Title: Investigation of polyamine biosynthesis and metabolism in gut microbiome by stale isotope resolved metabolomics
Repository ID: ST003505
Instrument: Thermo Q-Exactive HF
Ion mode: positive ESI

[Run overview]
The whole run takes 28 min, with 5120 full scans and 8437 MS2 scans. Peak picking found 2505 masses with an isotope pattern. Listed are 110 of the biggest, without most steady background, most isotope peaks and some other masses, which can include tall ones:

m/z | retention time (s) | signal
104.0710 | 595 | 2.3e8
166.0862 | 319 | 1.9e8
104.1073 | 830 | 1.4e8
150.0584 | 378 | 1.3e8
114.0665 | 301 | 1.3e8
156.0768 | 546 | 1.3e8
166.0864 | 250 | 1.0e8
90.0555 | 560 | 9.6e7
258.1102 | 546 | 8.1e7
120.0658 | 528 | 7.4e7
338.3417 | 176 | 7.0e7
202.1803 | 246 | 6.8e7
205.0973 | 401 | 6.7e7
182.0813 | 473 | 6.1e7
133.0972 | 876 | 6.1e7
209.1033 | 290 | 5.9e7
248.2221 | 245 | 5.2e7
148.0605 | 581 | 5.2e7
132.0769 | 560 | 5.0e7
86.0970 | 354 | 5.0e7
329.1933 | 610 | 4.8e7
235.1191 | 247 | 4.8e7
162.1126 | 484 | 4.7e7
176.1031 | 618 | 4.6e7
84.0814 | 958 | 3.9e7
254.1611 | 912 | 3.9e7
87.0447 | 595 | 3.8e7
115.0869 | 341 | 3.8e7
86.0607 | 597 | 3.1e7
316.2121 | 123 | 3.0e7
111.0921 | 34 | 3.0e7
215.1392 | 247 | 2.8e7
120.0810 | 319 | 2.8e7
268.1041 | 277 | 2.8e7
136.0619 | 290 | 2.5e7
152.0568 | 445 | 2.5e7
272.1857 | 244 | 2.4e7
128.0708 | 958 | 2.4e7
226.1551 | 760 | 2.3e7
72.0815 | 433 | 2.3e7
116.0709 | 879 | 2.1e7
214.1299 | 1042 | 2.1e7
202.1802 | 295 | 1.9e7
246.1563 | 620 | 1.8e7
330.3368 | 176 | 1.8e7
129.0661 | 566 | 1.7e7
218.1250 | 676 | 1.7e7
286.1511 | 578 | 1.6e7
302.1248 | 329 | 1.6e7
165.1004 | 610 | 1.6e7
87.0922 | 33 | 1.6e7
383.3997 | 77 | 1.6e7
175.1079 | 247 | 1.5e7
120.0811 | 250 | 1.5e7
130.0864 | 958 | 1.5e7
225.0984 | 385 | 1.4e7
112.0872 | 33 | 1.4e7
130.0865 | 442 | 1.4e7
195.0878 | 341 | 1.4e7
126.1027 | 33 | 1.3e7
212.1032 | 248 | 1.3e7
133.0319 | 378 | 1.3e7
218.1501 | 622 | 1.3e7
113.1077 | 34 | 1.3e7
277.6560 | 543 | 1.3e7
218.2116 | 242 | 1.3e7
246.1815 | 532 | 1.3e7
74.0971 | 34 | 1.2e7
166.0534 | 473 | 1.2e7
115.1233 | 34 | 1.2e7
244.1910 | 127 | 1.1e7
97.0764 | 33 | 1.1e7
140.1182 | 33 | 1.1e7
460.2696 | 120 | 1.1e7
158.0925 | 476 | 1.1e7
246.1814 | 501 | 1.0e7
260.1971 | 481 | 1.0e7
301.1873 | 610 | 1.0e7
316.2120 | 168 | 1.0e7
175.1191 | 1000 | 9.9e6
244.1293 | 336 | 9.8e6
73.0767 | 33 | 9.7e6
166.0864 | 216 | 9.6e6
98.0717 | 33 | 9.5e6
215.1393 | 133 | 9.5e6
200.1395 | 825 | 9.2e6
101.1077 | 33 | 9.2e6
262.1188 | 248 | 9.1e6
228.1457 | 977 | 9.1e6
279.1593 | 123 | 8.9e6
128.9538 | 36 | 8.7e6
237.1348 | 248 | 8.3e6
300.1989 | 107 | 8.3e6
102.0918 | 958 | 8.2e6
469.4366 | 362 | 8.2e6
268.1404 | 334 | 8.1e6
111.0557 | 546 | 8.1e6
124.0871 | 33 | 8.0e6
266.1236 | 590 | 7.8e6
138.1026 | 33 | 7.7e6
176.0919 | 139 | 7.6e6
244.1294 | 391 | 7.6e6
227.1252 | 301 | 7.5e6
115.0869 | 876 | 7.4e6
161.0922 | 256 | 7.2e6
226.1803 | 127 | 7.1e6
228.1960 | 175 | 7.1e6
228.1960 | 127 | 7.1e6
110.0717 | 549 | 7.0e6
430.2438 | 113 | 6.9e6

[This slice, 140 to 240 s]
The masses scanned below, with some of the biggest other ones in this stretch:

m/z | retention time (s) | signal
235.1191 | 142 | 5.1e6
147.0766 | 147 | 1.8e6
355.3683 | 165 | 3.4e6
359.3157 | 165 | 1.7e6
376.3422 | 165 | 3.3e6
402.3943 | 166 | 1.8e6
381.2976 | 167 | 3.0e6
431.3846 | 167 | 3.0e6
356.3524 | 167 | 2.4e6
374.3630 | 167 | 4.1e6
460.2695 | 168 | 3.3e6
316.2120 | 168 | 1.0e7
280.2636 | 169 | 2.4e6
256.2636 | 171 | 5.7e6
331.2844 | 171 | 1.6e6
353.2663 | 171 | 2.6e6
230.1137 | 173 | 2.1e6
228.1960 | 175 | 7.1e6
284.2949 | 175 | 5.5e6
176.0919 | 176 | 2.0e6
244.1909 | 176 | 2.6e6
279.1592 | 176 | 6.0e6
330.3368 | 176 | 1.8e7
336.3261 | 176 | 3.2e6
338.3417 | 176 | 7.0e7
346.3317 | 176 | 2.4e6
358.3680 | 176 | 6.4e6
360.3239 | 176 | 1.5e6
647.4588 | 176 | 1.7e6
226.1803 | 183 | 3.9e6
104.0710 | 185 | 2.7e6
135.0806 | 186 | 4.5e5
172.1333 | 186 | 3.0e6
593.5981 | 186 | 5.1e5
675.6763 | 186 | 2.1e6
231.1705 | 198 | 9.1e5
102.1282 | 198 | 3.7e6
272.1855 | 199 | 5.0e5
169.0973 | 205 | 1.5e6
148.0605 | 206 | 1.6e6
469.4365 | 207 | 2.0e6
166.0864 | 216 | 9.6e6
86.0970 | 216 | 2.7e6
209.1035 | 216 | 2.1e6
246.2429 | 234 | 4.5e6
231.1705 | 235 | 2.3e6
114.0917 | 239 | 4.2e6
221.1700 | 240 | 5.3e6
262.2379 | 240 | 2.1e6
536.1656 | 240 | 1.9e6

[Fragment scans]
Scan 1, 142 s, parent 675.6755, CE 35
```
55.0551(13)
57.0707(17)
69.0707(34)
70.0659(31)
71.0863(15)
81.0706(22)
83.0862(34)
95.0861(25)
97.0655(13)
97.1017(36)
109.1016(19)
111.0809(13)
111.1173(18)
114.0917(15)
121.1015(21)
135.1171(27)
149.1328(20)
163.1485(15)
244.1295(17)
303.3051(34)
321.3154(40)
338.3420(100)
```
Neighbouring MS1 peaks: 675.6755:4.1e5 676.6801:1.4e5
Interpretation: Ion formula probably C44H87N2O2+. This ion alone may not settle the call. Confidence 0.54.
Annotated peaks: 55.0551 C4H7+ | 57.0707 C4H9+ | 69.0707 C5H9+ | 70.0659 C4H8N+ | 71.0863 C5H11+ | 81.0706 C6H9+ | 83.0862 C6H11+ | 95.0861 C7H11+ | 97.0655 C6H9O+ | 97.1017 C7H13+ | 109.1016 C8H13+ | 111.0809 C7H11O+ | 111.1173 C8H15+ | 114.0917 C6H12NO+ | 121.1015 C9H13+ | 135.1171 C10H15+ | 149.1328 C11H17+ | 163.1485 C12H19+ | 303.3051 C22H39+ | 321.3154 C22H41O+ | 338.3420 C22H44NO+

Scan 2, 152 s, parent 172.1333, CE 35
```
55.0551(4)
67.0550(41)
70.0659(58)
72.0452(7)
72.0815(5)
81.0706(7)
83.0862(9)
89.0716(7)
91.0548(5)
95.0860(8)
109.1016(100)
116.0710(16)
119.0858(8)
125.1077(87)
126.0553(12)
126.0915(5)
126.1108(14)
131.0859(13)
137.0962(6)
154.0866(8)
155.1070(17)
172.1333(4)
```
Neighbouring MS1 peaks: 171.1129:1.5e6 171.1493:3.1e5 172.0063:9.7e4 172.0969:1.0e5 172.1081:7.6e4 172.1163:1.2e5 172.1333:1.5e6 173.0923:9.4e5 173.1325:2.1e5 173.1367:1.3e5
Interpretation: Ion formula C9H18NO2+; adduct and structure open. Confidence 0.99.
Annotated peaks: 55.0551 C4H7+ | 67.0550 C5H7+ | 70.0659 C4H8N+ | 72.0452 C3H6NO+ | 72.0815 C4H10N+ | 81.0706 C6H9+ | 83.0862 C6H11+ | 91.0548 C7H7+ | 95.0860 C7H11+ | 109.1016 C8H13+ | 116.0710 C5H10NO2+ | 119.0858 C9H11+ | 126.0915 C7H12NO+ | 137.0962 C9H13O+ | 155.1070 C9H15O2+ | 172.1333 precursor

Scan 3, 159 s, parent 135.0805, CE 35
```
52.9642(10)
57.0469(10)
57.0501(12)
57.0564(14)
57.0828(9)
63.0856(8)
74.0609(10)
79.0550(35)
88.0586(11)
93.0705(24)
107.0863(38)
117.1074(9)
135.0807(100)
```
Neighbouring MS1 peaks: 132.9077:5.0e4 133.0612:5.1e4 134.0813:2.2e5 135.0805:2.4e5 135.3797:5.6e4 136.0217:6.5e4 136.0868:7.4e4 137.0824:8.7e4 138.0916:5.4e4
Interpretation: Mass differences fit CO to 107.0863, C2H2O to 93.0705. By mass alone: 107.0863 C8H11+, 93.0705 C7H9+, 79.0550 C6H7+. Formula: undetermined. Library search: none.

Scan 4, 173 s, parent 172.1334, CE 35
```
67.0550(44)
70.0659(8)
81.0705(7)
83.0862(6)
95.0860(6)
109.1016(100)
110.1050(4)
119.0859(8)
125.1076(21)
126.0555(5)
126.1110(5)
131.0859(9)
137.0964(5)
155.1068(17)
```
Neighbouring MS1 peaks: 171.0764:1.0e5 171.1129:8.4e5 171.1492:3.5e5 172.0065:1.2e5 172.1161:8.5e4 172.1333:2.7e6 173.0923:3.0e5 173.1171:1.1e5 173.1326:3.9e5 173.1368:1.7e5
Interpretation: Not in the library, but it fragments like FA 9:2 offset by +17.0265 = +H3N. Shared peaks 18, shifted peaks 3. Ion formula C9H18NO2+. Treat the relationship as a lead only.
Annotated peaks: 67.0550 C5H7+ | 81.0705 C6H9+ | 83.0862 C6H11+ | 95.0860 C7H11+ | 109.1016 C8H13+ | 119.0859 C9H11+ | 137.0964 C9H13O+ | 155.1068 C9H15O2+

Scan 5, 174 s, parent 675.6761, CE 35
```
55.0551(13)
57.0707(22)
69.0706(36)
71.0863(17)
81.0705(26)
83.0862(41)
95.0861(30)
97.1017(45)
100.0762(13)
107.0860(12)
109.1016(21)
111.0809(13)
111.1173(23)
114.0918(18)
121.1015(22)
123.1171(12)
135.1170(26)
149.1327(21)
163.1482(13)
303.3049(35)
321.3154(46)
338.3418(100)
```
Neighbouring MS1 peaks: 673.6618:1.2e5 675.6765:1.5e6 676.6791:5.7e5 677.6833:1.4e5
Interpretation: Ion formula C44H87N2O2+; adduct and structure open. Confidence 0.99.
Annotated peaks: 55.0551 C4H7+ | 57.0707 C4H9+ | 69.0706 C5H9+ | 71.0863 C5H11+ | 81.0705 C6H9+ | 83.0862 C6H11+ | 95.0861 C7H11+ | 97.1017 C7H13+ | 100.0762 C5H10NO+ | 107.0860 C8H11+ | 109.1016 C8H13+ | 111.0809 C7H11O+ | 111.1173 C8H15+ | 114.0918 C6H12NO+ | 121.1015 C9H13+ | 123.1171 C9H15+ | 135.1170 C10H15+ | 149.1327 C11H17+ | 163.1482 C12H19+ | 303.3049 C22H39+ | 321.3154 C22H41O+

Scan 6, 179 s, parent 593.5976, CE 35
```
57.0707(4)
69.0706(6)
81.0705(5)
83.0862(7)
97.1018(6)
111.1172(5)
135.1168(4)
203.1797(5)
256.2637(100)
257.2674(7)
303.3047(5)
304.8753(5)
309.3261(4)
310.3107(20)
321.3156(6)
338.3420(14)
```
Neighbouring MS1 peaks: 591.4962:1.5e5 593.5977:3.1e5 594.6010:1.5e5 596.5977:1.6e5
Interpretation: Ion formula probably C38H77N2O2+. Confidence 0.65.
Annotated peaks: 57.0707 C4H9+ | 69.0706 C5H9+ | 81.0705 C6H9+ | 83.0862 C6H11+ | 97.1018 C7H13+ | 111.1172 C8H15+ | 135.1168 C10H15+ | 203.1797 C15H23+ | 256.2637 C16H34NO+ | 310.3107 C20H40NO+ | 321.3156 C22H41O+ | 338.3420 C22H44NO+

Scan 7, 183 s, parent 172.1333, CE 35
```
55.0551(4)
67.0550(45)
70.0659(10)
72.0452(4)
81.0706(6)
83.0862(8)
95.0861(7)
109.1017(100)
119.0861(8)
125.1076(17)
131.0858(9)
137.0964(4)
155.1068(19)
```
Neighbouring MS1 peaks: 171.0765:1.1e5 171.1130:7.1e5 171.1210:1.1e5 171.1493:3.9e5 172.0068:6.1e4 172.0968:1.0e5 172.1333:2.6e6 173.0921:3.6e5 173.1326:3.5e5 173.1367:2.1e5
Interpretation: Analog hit: FA 9:2 | [M+H]+ | delta +17.0265 | +H3N. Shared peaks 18, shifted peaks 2. That gives C9H18NO2+. The scaffold is a hypothesis.
Annotated peaks: 55.0551 C4H7+ | 67.0550 C5H7+ | 81.0706 C6H9+ | 83.0862 C6H11+ | 95.0861 C7H11+ | 109.1017 C8H13+ | 119.0861 C9H11+ | 137.0964 C9H13O+ | 155.1068 C9H15O2+

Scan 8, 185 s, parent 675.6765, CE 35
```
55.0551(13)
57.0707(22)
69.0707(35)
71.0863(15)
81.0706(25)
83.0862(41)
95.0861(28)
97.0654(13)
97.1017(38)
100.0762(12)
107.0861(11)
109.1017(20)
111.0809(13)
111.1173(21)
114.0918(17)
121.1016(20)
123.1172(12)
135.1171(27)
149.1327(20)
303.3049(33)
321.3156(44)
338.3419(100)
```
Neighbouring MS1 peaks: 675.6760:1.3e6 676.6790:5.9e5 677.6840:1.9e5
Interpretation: Ion formula C44H87N2O2+; adduct and structure open. Confidence 0.99.
Annotated peaks: 55.0551 C4H7+ | 57.0707 C4H9+ | 69.0707 C5H9+ | 71.0863 C5H11+ | 81.0706 C6H9+ | 83.0862 C6H11+ | 95.0861 C7H11+ | 97.0654 C6H9O+ | 97.1017 C7H13+ | 100.0762 C5H10NO+ | 107.0861 C8H11+ | 109.1017 C8H13+ | 111.0809 C7H11O+ | 111.1173 C8H15+ | 114.0918 C6H12NO+ | 121.1016 C9H13+ | 123.1172 C9H15+ | 135.1171 C10H15+ | 149.1327 C11H17+ | 303.3049 C22H39+ | 321.3156 C22H41O+ | 338.3419 C22H44NO+

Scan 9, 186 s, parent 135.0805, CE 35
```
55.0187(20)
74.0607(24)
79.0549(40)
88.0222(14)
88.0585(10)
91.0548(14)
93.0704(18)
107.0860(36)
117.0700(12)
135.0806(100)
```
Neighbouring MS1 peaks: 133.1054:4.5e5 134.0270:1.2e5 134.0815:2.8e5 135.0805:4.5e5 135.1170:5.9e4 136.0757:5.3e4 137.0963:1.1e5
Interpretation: Ion formula C9H11O+; adduct and structure open. Confidence 1.00.
Annotated peaks: 55.0187 C3H3O+ | 79.0549 C6H7+ | 91.0548 C7H7+ | 93.0704 C7H9+ | 107.0860 C8H11+ | 117.0700 C9H9+ | 135.0806 precursor

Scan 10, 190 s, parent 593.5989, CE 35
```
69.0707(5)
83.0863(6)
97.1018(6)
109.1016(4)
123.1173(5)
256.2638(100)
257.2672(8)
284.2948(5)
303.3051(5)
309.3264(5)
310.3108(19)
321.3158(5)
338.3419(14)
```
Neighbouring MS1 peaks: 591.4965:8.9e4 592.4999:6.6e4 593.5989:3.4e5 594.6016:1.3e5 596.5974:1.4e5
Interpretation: Ion formula probably C38H77N2O2+. Confidence 0.65.
Annotated peaks: 69.0707 C5H9+ | 83.0863 C6H11+ | 97.1018 C7H13+ | 109.1016 C8H13+ | 123.1173 C9H15+ | 256.2638 C16H34NO+ | 303.3051 C22H39+ | 310.3108 C20H40NO+ | 321.3158 C22H41O+

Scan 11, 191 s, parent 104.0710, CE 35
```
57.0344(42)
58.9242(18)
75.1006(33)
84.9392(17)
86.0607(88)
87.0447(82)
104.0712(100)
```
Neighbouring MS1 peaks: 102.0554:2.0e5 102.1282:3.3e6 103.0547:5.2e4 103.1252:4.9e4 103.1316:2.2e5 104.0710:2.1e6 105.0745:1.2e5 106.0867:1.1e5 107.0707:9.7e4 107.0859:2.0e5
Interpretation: [M+H]+ of C4H9NO2; best candidate, uncertain: 3-aminoisobutanoic acid, CC(CN)C(=O)O. Confidence 0.67. Likely class: Carboxylic acids and derivatives.
Ranked candidates for C4H9NO2 [M+H]+: 3-aminoisobutanoic acid, CC(CN)C(=O)O: 67% | other: 33%
Annotated peaks: 57.0344 C3H5O+ | 86.0607 C4H8NO+ | 87.0447 C4H7O2+ | 104.0712 precursor

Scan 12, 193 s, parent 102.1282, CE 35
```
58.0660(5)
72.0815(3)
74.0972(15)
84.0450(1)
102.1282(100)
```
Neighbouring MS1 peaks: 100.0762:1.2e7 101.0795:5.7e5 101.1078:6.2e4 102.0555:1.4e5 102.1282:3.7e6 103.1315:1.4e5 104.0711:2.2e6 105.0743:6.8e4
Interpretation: [M+H]+ of C6H15N; best candidate, uncertain: Triethylamine, CCN(CC)CC. Confidence 0.55.
Ranked candidates for C6H15N [M+H]+: Triethylamine, CCN(CC)CC: 55% | other: 45%
Annotated peaks: 58.0660 C3H8N+ | 72.0815 C4H10N+ | 74.0972 C4H12N+ | 102.1282 precursor

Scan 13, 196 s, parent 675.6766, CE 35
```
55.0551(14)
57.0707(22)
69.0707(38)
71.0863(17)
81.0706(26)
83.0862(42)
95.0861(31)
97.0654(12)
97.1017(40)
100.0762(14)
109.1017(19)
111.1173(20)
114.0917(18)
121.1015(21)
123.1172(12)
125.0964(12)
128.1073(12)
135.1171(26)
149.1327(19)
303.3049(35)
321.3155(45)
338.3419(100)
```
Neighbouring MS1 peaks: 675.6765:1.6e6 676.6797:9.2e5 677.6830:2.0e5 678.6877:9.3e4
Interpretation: Ion formula C44H87N2O2+; adduct and structure open. Confidence 0.99.
Annotated peaks: 55.0551 C4H7+ | 57.0707 C4H9+ | 69.0707 C5H9+ | 71.0863 C5H11+ | 81.0706 C6H9+ | 83.0862 C6H11+ | 95.0861 C7H11+ | 97.0654 C6H9O+ | 97.1017 C7H13+ | 100.0762 C5H10NO+ | 109.1017 C8H13+ | 111.1173 C8H15+ | 114.0917 C6H12NO+ | 121.1015 C9H13+ | 123.1172 C9H15+ | 125.0964 C8H13O+ | 128.1073 C7H14NO+ | 135.1171 C10H15+ | 149.1327 C11H17+ | 303.3049 C22H39+ | 321.3155 C22H41O+

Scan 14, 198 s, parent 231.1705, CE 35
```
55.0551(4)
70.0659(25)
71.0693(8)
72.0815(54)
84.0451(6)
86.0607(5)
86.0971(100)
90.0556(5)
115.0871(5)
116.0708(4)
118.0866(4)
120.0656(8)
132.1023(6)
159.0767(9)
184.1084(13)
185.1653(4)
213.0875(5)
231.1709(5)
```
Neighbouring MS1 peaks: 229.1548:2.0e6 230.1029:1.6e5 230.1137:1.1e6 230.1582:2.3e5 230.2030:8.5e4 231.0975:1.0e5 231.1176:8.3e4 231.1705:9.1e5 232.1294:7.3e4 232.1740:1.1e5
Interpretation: [M+H]+ of C11H22N2O3; a weak lead is ValylIsoleucine, CCC(C)C(NC(=O)C(N)C(C)C)C(=O)O or something close to it. Confidence 0.50.
Annotated peaks: 55.0551 C4H7+ | 70.0659 C4H8N+ | 72.0815 C4H10N+ | 84.0451 C4H6NO+ | 86.0607 C4H8NO+ | 86.0971 C5H12N+ | 90.0556 C3H8NO2+ | 115.0871 C5H11N2O+ | 116.0708 C5H10NO2+ | 118.0866 C5H12NO2+ | 120.0656 C4H10NO3+ | 132.1023 C6H14NO2+ | 159.0767 C6H11N2O3+ | 185.1653 C10H21N2O+ | 231.1709 precursor

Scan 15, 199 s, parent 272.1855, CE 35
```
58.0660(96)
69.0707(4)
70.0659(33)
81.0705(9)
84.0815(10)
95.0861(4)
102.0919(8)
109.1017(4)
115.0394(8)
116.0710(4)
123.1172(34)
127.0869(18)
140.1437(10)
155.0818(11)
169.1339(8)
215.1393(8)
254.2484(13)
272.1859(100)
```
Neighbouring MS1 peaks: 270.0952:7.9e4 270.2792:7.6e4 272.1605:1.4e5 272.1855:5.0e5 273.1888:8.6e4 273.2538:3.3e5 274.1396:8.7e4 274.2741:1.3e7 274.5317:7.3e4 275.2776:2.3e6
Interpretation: C14H26NO4+; most likely C14H25NO4 as [M+H]+. No structure assigned. Confidence 0.97.
Ranked candidates for C14H25NO4 [M+H]+: CC1(C)CC(OC(=O)CCCC(=O)O)CC(C)(C)N1: 41% | COC(=O)CCC(=O)OC1CC(C)(C)NC(C)(C)C1: 22% | CC(CC(=O)OC1CC(C)(C)NC(C)(C)C1)C(=O)O: 6% | other: 31%
Annotated peaks: 58.0660 C3H8N+ | 69.0707 C5H9+ | 70.0659 C4H8N+ | 81.0705 C6H9+ | 84.0815 C5H10N+ | 95.0861 C7H11+ | 102.0919 C5H12NO+ | 109.1017 C8H13+ | 115.0394 C5H7O3+ | 116.0710 C5H10NO2+ | 123.1172 C9H15+ | 140.1437 C9H18N+ | 272.1859 precursor

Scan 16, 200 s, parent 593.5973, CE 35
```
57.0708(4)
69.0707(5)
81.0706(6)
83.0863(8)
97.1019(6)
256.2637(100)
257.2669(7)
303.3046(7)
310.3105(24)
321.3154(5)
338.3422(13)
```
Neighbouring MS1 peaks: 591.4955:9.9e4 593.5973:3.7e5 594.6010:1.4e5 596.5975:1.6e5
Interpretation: Ion formula probably C38H77N2O2+. Confidence 0.65.
Annotated peaks: 57.0708 C4H9+ | 69.0707 C5H9+ | 81.0706 C6H9+ | 83.0863 C6H11+ | 97.1019 C7H13+ | 256.2637 C16H34NO+ | 321.3154 C22H41O+ | 338.3422 C22H44NO+

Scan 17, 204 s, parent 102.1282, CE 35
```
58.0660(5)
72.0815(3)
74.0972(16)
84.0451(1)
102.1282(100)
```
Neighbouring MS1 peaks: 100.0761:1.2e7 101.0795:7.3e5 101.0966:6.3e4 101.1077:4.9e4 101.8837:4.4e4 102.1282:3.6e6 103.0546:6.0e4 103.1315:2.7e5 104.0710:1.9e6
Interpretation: [M+H]+ of C6H15N; best candidate, uncertain: Triethylamine, CCN(CC)CC. Confidence 0.55.
Ranked candidates for C6H15N [M+H]+: Triethylamine, CCN(CC)CC: 55% | other: 45%
Annotated peaks: 58.0660 C3H8N+ | 72.0815 C4H10N+ | 74.0972 C4H12N+ | 102.1282 precursor

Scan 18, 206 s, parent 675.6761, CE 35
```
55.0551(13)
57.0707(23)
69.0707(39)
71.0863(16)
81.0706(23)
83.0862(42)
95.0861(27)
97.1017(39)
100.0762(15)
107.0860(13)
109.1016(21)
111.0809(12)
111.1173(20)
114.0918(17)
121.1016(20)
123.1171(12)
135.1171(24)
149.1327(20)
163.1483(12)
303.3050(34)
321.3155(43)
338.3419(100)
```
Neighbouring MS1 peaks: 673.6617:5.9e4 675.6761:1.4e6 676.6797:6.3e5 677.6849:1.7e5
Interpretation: Ion formula C44H87N2O2+; adduct and structure open. Confidence 0.99. Likely class: Fatty Acyls.
Annotated peaks: 55.0551 C4H7+ | 57.0707 C4H9+ | 69.0707 C5H9+ | 71.0863 C5H11+ | 81.0706 C6H9+ | 83.0862 C6H11+ | 95.0861 C7H11+ | 97.1017 C7H13+ | 100.0762 C5H10NO+ | 107.0860 C8H11+ | 109.1016 C8H13+ | 111.0809 C7H11O+ | 111.1173 C8H15+ | 114.0918 C6H12NO+ | 121.1016 C9H13+ | 123.1171 C9H15+ | 135.1171 C10H15+ | 149.1327 C11H17+ | 163.1483 C12H19+ | 303.3050 C22H39+ | 321.3155 C22H41O+

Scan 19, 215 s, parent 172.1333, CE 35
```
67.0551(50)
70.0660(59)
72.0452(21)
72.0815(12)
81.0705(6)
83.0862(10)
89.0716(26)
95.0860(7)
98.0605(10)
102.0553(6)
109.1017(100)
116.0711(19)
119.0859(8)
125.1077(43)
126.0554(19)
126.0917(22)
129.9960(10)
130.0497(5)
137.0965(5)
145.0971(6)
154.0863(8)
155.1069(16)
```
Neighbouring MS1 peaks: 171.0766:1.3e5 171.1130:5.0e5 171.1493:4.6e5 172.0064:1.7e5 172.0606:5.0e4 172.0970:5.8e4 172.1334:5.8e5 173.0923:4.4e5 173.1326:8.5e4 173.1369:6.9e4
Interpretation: Ion formula C9H18NO2+; adduct and structure open. Confidence 0.99.
Annotated peaks: 67.0551 C5H7+ | 70.0660 C4H8N+ | 72.0452 C3H6NO+ | 72.0815 C4H10N+ | 81.0705 C6H9+ | 83.0862 C6H11+ | 95.0860 C7H11+ | 98.0605 C5H8NO+ | 102.0553 C4H8NO2+ | 109.1017 C8H13+ | 116.0711 C5H10NO2+ | 119.0859 C9H11+ | 126.0917 C7H12NO+ | 137.0965 C9H13O+ | 155.1069 C9H15O2+

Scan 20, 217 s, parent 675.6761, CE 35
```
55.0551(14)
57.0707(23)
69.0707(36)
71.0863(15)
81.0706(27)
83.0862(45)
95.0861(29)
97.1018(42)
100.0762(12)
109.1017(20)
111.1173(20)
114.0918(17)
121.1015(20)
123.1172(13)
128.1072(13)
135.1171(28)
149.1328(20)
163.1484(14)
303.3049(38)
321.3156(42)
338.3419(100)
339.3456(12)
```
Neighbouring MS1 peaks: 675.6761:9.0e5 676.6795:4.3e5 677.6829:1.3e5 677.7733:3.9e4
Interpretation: Ion formula C44H87N2O2+; adduct and structure open. Confidence 0.99.
Annotated peaks: 55.0551 C4H7+ | 57.0707 C4H9+ | 69.0707 C5H9+ | 71.0863 C5H11+ | 81.0706 C6H9+ | 83.0862 C6H11+ | 95.0861 C7H11+ | 97.1018 C7H13+ | 100.0762 C5H10NO+ | 109.1017 C8H13+ | 111.1173 C8H15+ | 114.0918 C6H12NO+ | 121.1015 C9H13+ | 123.1172 C9H15+ | 128.1072 C7H14NO+ | 135.1171 C10H15+ | 149.1328 C11H17+ | 163.1484 C12H19+ | 303.3049 C22H39+ | 321.3156 C22H41O+ | 338.3419 C22H44NO+

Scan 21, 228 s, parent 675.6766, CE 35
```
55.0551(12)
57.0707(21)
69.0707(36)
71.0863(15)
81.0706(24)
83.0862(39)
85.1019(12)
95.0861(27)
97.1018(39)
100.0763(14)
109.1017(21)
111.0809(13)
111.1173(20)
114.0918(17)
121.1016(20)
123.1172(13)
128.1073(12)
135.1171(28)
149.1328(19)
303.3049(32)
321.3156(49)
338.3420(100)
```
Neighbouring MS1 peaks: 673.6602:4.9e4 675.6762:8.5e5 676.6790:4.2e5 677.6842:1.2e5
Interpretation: Ion formula C44H87N2O2+; adduct and structure open. Confidence 0.99.
Annotated peaks: 55.0551 C4H7+ | 57.0707 C4H9+ | 69.0707 C5H9+ | 71.0863 C5H11+ | 81.0706 C6H9+ | 83.0862 C6H11+ | 85.1019 C6H13+ | 95.0861 C7H11+ | 97.1018 C7H13+ | 100.0763 C5H10NO+ | 109.1017 C8H13+ | 111.0809 C7H11O+ | 111.1173 C8H15+ | 114.0918 C6H12NO+ | 121.1016 C9H13+ | 123.1172 C9H15+ | 128.1073 C7H14NO+ | 135.1171 C10H15+ | 149.1328 C11H17+ | 303.3049 C22H39+ | 321.3156 C22H41O+ | 338.3420 C22H44NO+

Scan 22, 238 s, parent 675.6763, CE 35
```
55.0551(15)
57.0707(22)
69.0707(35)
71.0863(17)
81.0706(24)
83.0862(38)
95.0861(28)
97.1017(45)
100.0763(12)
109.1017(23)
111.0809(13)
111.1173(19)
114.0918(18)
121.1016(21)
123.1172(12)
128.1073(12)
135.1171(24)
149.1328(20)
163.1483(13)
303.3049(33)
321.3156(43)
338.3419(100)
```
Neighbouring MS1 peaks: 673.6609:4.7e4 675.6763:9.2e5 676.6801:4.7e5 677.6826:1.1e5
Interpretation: Ion formula C44H87N2O2+; adduct and structure open. Confidence 0.99.
Annotated peaks: 55.0551 C4H7+ | 57.0707 C4H9+ | 69.0707 C5H9+ | 71.0863 C5H11+ | 81.0706 C6H9+ | 83.0862 C6H11+ | 95.0861 C7H11+ | 97.1017 C7H13+ | 100.0763 C5H10NO+ | 109.1017 C8H13+ | 111.0809 C7H11O+ | 111.1173 C8H15+ | 114.0918 C6H12NO+ | 121.1016 C9H13+ | 123.1172 C9H15+ | 128.1073 C7H14NO+ | 135.1171 C10H15+ | 149.1328 C11H17+ | 163.1483 C12H19+ | 303.3049 C22H39+ | 321.3156 C22H41O+ | 338.3419 C22H44NO+

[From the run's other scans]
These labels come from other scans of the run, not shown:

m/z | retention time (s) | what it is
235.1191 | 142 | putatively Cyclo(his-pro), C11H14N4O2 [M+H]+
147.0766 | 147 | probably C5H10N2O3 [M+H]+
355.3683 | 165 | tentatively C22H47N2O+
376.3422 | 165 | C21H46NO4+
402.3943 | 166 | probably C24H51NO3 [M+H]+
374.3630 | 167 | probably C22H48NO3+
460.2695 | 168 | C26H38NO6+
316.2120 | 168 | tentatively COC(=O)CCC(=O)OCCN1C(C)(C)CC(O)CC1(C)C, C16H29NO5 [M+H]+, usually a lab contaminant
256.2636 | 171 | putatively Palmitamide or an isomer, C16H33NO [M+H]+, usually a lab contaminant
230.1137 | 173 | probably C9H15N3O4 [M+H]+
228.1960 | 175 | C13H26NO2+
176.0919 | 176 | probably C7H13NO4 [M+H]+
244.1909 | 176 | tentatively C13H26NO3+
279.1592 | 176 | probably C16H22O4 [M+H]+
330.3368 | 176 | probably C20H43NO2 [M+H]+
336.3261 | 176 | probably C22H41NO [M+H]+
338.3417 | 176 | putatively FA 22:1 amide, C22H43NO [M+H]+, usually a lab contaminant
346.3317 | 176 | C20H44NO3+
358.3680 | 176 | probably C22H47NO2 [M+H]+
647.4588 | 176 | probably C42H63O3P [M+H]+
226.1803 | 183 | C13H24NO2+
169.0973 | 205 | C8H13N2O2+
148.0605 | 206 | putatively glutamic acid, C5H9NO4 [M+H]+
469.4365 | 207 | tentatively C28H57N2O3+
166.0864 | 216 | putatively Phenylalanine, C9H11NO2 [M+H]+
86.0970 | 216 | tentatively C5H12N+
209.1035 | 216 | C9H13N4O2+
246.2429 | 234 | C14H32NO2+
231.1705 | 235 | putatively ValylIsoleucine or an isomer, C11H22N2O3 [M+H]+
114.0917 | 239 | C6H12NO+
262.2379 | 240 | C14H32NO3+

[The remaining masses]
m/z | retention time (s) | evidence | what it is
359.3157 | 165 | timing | probably [M+H]+ of the molecule that gives 376.3422 (C21H42O4)
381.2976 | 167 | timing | probably [M+Na]+ of the molecule that gives 376.3422 (C21H42O4)
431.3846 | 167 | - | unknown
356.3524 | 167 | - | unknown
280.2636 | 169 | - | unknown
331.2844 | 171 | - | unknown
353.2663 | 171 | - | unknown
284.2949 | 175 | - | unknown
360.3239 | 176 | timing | probably [M+Na]+ of the molecule that gives 338.3417 (putatively FA 22:1 amide), usually a lab contaminant
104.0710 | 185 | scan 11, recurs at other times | tentatively 3-aminoisobutanoic acid, C4H9NO2 [M+H]+ (perhaps background, or a peak's tail)
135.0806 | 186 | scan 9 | C9H11O+
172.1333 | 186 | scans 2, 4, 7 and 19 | C9H18NO2+
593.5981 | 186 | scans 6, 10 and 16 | tentatively C38H77N2O2+
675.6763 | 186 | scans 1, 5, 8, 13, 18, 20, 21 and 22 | tentatively C44H87N2O2+
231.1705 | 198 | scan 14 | tentatively ValylIsoleucine or an isomer, C11H22N2O3 [M+H]+
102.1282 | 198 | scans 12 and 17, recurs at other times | tentatively Triethylamine, C6H15N [M+H]+, usually a lab contaminant (perhaps background, or a peak's tail)
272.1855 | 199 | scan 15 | probably C14H25NO4 [M+H]+
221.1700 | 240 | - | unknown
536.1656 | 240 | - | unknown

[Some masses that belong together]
- At 165 s, 3 masses probably come from one molecule, C21H42O4: 376.3422 [M+NH4]+, 359.3157 [M+H]+ and 381.2976 [M+Na]+.
- At 176 s, 2 masses probably come from one molecule, putatively FA 22:1 amide (C22H43NO), usually a lab contaminant: 338.3417 [M+H]+ and 360.3239 [M+Na]+.